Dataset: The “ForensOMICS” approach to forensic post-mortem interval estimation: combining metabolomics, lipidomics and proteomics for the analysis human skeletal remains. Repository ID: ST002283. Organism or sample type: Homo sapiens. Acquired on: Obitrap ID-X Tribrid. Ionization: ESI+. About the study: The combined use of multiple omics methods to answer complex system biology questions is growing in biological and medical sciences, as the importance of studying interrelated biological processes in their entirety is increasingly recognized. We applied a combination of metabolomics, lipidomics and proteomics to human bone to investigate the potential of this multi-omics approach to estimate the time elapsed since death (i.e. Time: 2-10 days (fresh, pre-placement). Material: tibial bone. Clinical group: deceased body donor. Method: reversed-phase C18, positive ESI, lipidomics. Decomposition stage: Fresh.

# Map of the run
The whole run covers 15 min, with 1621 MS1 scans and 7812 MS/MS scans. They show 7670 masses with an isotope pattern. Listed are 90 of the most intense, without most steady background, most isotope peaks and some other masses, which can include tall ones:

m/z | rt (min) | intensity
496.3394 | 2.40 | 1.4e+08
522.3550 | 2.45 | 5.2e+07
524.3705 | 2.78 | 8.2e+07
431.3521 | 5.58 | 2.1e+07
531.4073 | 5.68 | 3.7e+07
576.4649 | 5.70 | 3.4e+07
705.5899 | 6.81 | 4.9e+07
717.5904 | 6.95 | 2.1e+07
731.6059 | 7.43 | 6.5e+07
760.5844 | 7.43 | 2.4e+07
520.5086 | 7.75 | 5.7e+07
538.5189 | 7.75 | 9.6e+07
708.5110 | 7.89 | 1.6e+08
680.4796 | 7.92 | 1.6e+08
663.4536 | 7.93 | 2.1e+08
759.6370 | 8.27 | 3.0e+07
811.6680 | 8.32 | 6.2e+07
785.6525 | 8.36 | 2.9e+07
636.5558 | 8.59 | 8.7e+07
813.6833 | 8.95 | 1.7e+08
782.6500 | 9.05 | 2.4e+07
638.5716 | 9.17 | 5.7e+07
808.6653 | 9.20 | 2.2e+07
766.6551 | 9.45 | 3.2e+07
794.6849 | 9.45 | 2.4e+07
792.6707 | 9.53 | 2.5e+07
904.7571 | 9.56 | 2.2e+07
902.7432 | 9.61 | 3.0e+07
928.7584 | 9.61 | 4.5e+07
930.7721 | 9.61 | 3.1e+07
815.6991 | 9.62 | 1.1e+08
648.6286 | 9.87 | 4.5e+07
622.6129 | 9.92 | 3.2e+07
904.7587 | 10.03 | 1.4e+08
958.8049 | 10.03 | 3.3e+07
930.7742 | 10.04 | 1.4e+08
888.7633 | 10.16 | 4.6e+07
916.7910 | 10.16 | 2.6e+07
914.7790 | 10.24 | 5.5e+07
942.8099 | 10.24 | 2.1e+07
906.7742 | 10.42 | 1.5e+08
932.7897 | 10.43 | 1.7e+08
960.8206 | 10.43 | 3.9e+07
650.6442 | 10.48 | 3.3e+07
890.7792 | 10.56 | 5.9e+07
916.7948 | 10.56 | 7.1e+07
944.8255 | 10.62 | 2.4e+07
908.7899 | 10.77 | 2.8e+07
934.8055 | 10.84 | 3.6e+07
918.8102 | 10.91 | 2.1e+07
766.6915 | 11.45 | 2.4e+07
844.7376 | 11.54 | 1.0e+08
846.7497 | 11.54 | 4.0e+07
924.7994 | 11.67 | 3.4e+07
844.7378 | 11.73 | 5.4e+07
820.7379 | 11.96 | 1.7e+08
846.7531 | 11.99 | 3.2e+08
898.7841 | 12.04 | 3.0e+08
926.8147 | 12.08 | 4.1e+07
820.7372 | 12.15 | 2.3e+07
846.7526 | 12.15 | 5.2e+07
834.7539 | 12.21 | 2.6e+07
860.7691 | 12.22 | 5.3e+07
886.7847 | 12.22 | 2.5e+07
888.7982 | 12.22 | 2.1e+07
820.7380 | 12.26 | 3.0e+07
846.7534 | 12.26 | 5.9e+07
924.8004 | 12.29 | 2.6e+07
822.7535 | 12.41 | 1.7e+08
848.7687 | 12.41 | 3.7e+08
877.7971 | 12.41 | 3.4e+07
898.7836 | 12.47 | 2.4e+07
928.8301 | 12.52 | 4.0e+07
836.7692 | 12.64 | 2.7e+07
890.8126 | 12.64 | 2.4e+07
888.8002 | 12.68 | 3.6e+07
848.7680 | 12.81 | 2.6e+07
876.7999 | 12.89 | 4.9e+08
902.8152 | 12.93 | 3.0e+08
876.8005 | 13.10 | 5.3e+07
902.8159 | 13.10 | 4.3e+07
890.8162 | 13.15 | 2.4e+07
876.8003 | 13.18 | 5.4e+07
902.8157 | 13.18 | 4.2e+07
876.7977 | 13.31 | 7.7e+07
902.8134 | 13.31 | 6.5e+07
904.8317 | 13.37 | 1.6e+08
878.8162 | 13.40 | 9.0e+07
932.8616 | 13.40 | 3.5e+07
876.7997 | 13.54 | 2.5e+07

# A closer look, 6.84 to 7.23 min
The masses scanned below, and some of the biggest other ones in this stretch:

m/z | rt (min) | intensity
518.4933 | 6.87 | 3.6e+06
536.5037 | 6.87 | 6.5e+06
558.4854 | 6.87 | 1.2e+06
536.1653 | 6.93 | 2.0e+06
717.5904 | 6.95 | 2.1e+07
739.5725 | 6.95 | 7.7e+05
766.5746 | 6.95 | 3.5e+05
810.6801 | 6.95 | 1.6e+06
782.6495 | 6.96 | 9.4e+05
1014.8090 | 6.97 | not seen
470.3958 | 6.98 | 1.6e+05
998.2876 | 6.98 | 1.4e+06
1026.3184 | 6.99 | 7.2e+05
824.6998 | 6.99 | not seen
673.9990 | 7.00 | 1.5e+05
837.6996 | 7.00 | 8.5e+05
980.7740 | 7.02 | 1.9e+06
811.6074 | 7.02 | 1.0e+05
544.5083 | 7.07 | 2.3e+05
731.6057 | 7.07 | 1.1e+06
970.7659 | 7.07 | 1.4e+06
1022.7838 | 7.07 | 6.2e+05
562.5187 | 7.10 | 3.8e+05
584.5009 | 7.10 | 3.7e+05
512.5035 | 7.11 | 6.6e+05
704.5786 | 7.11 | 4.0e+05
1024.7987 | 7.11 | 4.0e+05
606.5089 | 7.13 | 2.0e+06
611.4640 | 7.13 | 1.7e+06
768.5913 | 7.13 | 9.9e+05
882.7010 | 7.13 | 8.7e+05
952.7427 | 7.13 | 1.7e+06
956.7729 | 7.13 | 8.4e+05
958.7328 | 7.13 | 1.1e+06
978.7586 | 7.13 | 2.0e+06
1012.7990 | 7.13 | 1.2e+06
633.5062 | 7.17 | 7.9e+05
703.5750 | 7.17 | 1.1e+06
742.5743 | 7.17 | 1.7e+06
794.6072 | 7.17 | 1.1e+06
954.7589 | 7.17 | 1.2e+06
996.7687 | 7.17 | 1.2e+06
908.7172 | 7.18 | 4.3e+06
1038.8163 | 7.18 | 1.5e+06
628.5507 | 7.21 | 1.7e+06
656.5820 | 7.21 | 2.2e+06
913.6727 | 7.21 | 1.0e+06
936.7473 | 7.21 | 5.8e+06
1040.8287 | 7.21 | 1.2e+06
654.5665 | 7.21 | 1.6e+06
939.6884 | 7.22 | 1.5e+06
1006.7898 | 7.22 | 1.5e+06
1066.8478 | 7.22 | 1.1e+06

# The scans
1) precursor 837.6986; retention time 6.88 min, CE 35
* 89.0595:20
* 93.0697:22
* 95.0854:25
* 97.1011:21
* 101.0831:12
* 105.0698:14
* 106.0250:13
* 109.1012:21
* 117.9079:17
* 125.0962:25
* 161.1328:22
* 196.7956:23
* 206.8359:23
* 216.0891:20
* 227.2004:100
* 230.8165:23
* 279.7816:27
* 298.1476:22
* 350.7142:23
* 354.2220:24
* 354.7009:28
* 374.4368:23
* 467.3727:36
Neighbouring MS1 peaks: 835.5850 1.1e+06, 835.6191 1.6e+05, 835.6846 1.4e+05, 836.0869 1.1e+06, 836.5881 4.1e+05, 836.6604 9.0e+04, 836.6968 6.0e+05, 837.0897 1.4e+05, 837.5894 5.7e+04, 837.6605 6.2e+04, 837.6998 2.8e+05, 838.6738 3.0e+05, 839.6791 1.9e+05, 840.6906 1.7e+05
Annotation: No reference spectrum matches. Formula: undetermined. By mass alone: 125.0962 C8H13O+, 109.1012 C8H13+, 105.0698 C8H9+, 97.1011 C7H13+, 95.0854 C7H11+, 93.0697 C7H9+, 89.0595 C4H9O2+. Often a marker: 89.0595 (polyethylene glycol unit); isomers are possible.

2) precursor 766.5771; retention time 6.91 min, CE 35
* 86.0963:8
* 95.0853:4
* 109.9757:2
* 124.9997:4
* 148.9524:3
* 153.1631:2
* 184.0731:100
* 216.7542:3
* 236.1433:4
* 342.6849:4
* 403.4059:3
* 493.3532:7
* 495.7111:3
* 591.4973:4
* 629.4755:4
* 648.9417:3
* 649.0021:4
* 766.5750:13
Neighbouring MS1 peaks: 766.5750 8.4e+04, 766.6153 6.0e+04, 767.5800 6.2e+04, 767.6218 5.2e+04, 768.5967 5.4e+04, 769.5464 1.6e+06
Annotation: ether phosphatidylcholine; PC O-36:5; C44H80NO7P; [M+H]+.
Peaks: 86.0963: C5H12N+ | 95.0853: C7H11+ | 184.0731: C5H15NO4P+ | 236.1433: C17H18N+ | 766.5750: C44H81NO7P+ (precursor)

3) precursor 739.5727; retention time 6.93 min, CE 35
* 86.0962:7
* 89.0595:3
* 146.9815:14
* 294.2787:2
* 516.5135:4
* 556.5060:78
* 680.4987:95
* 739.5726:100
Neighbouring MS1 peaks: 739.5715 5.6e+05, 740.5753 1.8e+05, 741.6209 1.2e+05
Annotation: Likely formula C40H81N2O6P ([M+Na]+, ion C40H81N2NaO6P+).
Peaks: 86.0962: C5H12N+ | 146.9815: C2H5NaO4P+ | 680.4987: C37H72NNaO6P+ (loss of C3H9N) | 739.5726: C40H81N2NaO6P+ (precursor)

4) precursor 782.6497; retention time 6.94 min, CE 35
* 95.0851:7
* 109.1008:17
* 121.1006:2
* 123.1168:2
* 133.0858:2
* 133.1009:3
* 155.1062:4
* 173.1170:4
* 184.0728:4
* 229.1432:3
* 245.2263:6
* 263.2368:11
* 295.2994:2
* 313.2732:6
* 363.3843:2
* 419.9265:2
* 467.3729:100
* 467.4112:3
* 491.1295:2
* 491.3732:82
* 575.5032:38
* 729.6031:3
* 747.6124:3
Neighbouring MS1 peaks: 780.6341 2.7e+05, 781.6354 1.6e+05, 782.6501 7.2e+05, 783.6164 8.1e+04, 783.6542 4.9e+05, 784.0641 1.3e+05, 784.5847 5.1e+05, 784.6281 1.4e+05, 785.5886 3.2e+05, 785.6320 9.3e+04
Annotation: Tentative composition C46H88NO8+.
Peaks: 95.0851: C7H11+ | 109.1008: C8H13+ | 173.1170: C9H17O3+ | 245.2263: C18H29+ | 263.2368: C18H31O+ | 313.2732: C19H37O3+ | 467.3729: C28H51O5+ | 575.5032: C37H67O4+

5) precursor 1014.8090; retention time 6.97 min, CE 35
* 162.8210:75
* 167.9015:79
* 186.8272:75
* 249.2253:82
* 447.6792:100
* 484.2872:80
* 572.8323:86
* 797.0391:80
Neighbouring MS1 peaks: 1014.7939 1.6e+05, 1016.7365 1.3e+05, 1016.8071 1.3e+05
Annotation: Tentative composition C58H110NO12+. What was isolated is the M+2 isotope of that ion.

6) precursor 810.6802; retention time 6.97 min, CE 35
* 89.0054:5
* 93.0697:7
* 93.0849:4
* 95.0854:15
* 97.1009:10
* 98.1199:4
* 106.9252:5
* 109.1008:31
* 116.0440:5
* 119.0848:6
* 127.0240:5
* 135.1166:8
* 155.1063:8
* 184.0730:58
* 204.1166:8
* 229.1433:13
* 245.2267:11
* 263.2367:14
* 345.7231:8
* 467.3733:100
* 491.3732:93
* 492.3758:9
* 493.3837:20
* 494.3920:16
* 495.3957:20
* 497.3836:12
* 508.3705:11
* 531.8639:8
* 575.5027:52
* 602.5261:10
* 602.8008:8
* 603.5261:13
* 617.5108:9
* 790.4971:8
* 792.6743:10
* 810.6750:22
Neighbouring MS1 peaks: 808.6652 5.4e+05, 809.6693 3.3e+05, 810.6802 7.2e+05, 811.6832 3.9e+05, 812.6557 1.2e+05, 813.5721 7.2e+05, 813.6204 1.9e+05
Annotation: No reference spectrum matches. Formula: undetermined. By mass alone: 155.1063 C9H15O2+, 135.1166 C10H15+, 119.0848 C9H11+, 109.1008 C8H13+, 97.1009 C7H13+, 95.0854 C7H11+, 93.0697 C7H9+.

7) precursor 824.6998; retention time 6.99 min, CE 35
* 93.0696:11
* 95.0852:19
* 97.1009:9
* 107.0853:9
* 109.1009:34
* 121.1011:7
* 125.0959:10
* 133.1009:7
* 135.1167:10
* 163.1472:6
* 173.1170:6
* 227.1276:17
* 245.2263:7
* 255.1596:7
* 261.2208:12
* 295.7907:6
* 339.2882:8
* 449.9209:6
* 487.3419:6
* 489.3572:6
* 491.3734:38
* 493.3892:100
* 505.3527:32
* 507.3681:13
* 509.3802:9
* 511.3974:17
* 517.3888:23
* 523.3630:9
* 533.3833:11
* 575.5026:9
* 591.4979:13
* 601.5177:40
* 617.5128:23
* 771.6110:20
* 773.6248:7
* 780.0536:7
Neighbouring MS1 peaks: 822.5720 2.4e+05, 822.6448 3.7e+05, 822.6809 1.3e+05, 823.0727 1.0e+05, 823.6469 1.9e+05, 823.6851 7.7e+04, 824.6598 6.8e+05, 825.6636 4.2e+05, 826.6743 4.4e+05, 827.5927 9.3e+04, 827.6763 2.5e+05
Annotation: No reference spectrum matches. Formula: undetermined. By mass alone: 173.1170 C9H17O3+, 163.1472 C12H19+, 135.1167 C10H15+, 133.1009 C10H13+, 125.0959 C8H13O+, 121.1011 C9H13+, 109.1009 C8H13+, 107.0853 C8H11+, 97.1009 C7H13+, 95.0852 C7H11+, 93.0696 C7H9+.

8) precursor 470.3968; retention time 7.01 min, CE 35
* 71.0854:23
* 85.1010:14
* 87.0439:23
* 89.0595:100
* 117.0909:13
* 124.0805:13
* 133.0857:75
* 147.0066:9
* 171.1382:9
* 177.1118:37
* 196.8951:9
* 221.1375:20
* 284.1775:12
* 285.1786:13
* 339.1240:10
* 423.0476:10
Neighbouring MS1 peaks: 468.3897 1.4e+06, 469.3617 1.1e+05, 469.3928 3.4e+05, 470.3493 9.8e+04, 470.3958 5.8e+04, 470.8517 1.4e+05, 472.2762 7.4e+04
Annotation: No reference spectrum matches. Formula: undetermined. By mass alone: 171.1382 C10H19O2+, 133.0857 C6H13O3+, 117.0909 C6H13O2+, 89.0595 C4H9O2+, 87.0439 C4H7O2+, 85.1010 C6H13+, 71.0854 C5H11+. Often a marker: 133.0857 (polyethylene glycol unit), 89.0595 (polyethylene glycol unit); isomers are possible. The spectrum may be mixed.

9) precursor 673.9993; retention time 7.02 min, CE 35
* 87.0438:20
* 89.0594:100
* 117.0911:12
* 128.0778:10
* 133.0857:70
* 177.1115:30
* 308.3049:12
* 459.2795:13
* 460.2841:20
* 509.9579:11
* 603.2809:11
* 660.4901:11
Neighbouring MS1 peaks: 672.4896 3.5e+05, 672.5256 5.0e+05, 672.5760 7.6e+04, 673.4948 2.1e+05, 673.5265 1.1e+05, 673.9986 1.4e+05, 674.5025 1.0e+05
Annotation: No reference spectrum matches. Formula: undetermined. By mass alone: 133.0857 C6H13O3+, 117.0911 C6H13O2+, 89.0594 C4H9O2+, 87.0438 C4H7O2+. Often a marker: 133.0857 (polyethylene glycol unit), 89.0594 (polyethylene glycol unit); isomers are possible. The spectrum may be mixed.

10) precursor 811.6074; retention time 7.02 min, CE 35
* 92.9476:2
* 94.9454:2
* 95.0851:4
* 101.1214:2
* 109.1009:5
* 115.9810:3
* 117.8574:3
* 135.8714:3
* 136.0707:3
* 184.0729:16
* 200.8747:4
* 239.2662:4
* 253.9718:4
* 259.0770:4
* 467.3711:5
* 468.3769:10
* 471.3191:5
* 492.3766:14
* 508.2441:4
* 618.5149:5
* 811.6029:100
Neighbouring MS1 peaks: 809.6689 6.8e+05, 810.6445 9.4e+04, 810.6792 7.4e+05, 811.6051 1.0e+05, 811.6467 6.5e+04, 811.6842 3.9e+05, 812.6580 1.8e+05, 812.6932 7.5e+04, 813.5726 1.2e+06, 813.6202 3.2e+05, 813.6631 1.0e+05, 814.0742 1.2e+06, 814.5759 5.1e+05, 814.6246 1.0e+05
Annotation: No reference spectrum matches. Formula: undetermined. By mass alone: 109.1009 C8H13+, 95.0851 C7H11+. The spectrum may be mixed.

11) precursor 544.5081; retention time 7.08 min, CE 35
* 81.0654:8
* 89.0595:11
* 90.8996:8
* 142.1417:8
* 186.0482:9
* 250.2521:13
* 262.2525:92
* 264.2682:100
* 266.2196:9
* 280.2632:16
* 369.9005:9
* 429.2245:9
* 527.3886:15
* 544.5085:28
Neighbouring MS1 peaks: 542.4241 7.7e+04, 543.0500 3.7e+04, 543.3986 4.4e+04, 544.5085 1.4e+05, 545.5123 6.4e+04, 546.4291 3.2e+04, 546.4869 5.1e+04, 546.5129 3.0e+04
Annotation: Tentative composition C36H66NO2+.
Peaks: 250.2521: C17H32N+ | 262.2525: C18H32N+ | 264.2682: C18H34N+ | 280.2632: C18H34NO+ | 544.5085: C36H66NO2+ (precursor)

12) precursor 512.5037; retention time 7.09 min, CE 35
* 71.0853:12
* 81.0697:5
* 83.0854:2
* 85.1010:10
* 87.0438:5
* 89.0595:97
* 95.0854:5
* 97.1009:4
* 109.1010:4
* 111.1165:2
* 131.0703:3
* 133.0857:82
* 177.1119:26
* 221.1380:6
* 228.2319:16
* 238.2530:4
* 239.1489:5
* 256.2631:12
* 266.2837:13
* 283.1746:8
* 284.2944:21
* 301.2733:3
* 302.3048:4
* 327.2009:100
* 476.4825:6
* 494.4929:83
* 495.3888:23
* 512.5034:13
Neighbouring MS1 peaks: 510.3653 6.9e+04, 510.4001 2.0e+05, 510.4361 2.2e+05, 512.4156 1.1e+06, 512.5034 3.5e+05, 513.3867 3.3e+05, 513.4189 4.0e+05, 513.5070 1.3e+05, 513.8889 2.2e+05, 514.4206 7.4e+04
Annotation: The ion is C32H66NO3+. The spectrum may be mixed.
Peaks: 71.0853: C5H11+ | 81.0697: C6H9+ | 85.1010: C6H13+ | 87.0438: C4H7O2+ | 95.0854: C7H11+ | 228.2319: C14H30NO+ | 256.2631: C16H34NO+ | 266.2837: C18H36N+ | 284.2944: C18H38NO+ | 476.4825: C32H62NO+ (loss of 2 H2O) | 494.4929: C32H64NO2+ (loss of H2O) | 512.5034: C32H66NO3+ (precursor)

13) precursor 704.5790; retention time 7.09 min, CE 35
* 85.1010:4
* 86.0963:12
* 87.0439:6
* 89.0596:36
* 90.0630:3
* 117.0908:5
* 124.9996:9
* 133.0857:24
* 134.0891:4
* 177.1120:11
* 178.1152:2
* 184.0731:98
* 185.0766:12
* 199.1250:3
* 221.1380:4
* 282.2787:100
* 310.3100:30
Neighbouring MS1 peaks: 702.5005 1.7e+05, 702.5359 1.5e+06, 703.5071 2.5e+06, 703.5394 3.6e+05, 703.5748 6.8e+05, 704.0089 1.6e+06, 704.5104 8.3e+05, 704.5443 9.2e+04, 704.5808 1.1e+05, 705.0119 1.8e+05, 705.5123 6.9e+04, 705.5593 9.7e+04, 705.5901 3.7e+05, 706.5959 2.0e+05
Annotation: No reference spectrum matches. Formula: undetermined. By mass alone: 133.0857 C6H13O3+, 89.0596 C4H9O2+, 87.0439 C4H7O2+, 86.0963 C5H12N+. Often a marker: 133.0857 (polyethylene glycol unit), 89.0596 (polyethylene glycol unit); isomers are possible. The spectrum may be mixed.

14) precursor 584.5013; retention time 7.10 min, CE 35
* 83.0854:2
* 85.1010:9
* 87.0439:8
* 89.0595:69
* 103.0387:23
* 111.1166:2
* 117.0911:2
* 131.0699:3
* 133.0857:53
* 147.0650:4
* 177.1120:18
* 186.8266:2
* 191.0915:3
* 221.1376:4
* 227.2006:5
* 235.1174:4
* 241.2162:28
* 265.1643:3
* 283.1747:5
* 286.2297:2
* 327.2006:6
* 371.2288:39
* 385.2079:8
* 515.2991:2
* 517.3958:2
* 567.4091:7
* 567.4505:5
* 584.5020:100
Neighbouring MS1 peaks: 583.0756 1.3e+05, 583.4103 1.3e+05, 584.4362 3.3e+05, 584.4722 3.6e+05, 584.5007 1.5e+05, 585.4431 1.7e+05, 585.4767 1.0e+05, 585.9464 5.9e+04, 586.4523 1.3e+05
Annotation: Likely the lipid Cer 36:3;O2 (C36H67NO3, [M+Na]+). Another ion of the same compound would help confirm this. The spectrum may be mixed.
Peaks: 85.1010: C6H13+ | 87.0439: C4H7O2+ | 103.0387: C4H7O3+ | 131.0699: C6H11O3+ | 227.2006: C14H27O2+ | 241.2162: C15H29O2+ | 584.5020: C36H67NNaO3+ (precursor)

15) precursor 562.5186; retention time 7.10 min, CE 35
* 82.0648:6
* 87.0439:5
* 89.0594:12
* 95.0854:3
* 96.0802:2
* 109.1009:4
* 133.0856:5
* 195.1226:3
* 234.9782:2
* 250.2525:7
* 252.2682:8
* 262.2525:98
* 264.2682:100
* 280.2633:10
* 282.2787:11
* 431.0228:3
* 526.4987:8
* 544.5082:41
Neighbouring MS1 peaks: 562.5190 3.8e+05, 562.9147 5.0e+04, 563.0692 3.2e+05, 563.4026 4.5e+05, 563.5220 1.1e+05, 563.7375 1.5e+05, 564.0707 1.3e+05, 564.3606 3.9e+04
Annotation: Elutes with scan 14, and together they fit one molecule, C36H67NO3, as [M+Na]+ there and [M+H]+ here. Lipid: Cer 36:3;O2 (C36H67NO3, [M+H]+).
Peaks: 82.0648: C5H8N+ | 87.0439: C4H7O2+ | 250.2525: C17H32N+ | 252.2682: C17H34N+ | 262.2525: C18H32N+ | 264.2682: C18H34N+ | 280.2633: C18H34NO+ | 282.2787: C18H36NO+ | 526.4987: C36H64NO+ (loss of 2 H2O) | 544.5082: C36H66NO2+ (loss of H2O)

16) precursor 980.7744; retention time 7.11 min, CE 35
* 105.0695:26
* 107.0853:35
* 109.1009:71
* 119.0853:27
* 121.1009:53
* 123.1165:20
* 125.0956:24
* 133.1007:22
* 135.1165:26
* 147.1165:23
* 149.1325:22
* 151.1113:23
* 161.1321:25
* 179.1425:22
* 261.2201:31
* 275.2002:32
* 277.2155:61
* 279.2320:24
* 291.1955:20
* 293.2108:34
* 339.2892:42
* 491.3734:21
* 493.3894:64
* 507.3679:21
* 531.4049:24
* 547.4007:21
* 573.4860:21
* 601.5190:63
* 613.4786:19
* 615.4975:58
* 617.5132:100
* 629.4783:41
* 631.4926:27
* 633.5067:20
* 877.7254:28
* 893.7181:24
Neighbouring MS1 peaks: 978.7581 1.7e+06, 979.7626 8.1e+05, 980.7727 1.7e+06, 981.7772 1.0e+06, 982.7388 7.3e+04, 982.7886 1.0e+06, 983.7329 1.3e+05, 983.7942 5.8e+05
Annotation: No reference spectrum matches. Formula: undetermined. By mass alone: 161.1321 C12H17+, 151.1113 C10H15O+, 149.1325 C11H17+, 147.1165 C11H15+, 135.1165 C10H15+, 133.1007 C10H13+, 125.0956 C8H13O+, 123.1165 C9H15+, 121.1009 C9H13+, 119.0853 C9H11+, 109.1009 C8H13+, 107.0853 C8H11+, 105.0695 C8H9+.

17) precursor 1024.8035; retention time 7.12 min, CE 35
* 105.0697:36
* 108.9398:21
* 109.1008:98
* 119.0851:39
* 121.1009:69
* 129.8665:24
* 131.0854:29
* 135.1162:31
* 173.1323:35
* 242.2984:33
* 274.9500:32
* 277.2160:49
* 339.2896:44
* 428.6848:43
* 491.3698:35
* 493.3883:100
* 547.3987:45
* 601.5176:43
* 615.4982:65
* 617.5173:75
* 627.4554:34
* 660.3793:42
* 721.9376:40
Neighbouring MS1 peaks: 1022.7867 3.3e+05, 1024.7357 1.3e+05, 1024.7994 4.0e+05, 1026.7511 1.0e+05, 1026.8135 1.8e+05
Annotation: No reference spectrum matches. Formula: undetermined. By mass alone: 173.1323 C13H17+, 135.1162 C10H15+, 131.0854 C10H11+, 121.1009 C9H13+, 119.0851 C9H11+, 109.1008 C8H13+, 105.0697 C8H9+.

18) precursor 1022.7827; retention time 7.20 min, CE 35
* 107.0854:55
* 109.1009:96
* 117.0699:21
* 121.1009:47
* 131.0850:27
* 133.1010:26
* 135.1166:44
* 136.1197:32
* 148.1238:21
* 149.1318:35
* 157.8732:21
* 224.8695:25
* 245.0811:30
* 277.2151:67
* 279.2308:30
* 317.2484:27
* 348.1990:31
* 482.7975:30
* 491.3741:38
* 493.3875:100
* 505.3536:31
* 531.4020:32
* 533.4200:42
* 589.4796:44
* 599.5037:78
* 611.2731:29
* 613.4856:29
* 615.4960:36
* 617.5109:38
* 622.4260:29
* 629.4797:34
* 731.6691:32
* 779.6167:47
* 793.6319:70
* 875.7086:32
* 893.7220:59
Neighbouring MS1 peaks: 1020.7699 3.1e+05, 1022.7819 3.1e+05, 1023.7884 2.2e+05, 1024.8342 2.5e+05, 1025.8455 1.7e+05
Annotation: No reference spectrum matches. Formula: undetermined. By mass alone: 149.1318 C11H17+, 135.1166 C10H15+, 133.1010 C10H13+, 131.0850 C10H11+, 121.1009 C9H13+, 117.0699 C9H9+, 109.1009 C8H13+, 107.0854 C8H11+.

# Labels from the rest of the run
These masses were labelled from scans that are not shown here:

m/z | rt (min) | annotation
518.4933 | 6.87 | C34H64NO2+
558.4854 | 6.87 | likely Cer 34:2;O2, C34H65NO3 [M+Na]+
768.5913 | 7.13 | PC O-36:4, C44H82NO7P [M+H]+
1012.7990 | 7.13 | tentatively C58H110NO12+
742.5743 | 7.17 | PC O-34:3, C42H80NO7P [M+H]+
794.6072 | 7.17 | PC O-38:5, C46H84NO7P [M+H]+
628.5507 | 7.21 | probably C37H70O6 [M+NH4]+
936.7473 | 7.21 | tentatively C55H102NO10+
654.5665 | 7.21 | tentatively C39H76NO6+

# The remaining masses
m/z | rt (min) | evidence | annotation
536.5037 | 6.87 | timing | probably [M+H]+ of the molecule that gives 558.4854 (likely Cer 34:2;O2)
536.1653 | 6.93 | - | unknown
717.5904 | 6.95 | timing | probably [M+H]+ of the molecule that gives 739.5725 (C40H81N2O6P)
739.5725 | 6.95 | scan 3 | probably C40H81N2O6P [M+Na]+
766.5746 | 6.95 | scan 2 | PC O-36:5, C44H80NO7P [M+H]+
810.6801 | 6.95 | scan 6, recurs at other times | unknown (perhaps background, or a peak's tail)
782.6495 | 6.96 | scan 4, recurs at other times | tentatively C46H88NO8+ (perhaps background, or a peak's tail)
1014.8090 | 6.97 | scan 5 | perhaps an isotope peak of C58H110NO12+ (not in the survey scan, so doubtful)
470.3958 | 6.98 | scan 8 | unknown
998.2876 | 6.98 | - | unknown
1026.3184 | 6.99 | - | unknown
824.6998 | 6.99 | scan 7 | unknown
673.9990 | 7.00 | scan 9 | unknown
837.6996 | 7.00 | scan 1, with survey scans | probably an isotope peak of 836.6960
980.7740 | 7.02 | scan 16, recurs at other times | unknown (perhaps background, or a peak's tail)
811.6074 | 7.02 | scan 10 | unknown
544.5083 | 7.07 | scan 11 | tentatively C36H66NO2+
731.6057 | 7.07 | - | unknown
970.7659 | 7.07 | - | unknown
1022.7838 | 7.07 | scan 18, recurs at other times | unknown (perhaps background, or a peak's tail)
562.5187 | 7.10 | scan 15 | Cer 36:3;O2, C36H67NO3 [M+H]+
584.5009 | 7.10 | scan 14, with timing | probably [M+Na]+ of the molecule that gives 562.5187 (Cer 36:3;O2)
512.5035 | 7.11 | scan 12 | C32H66NO3+ (the spectrum may be mixed)
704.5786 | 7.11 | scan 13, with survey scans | probably an isotope peak of 703.5750
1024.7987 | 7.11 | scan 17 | unknown
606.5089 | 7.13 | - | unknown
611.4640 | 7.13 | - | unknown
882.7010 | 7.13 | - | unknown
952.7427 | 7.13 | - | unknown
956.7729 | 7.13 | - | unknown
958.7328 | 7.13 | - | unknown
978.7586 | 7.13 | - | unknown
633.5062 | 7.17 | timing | probably [M+Na]+ of the molecule that gives 628.5507 (C37H70O6)
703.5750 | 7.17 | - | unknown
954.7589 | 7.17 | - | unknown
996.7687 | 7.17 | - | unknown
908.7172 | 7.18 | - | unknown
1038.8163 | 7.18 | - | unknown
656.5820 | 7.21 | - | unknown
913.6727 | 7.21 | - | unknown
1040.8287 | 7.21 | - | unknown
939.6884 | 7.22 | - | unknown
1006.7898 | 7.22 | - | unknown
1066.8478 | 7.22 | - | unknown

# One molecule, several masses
- At 6.87 min, 2 masses probably come from one molecule, likely Cer 34:2;O2 (C34H65NO3): 558.4854 [M+Na]+ and 536.5037 [M+H]+.
- At 6.95 min, 2 masses probably come from one molecule, C40H81N2O6P: 739.5725 [M+Na]+ and 717.5904 [M+H]+.
- At 7.10 min, 2 masses probably come from one molecule, Cer 36:3;O2 (C36H67NO3): 562.5187 [M+H]+ and 584.5009 [M+Na]+.
- At 7.21 min, 2 masses probably come from one molecule, C37H70O6: 628.5507 [M+NH4]+ and 633.5062 [M+Na]+.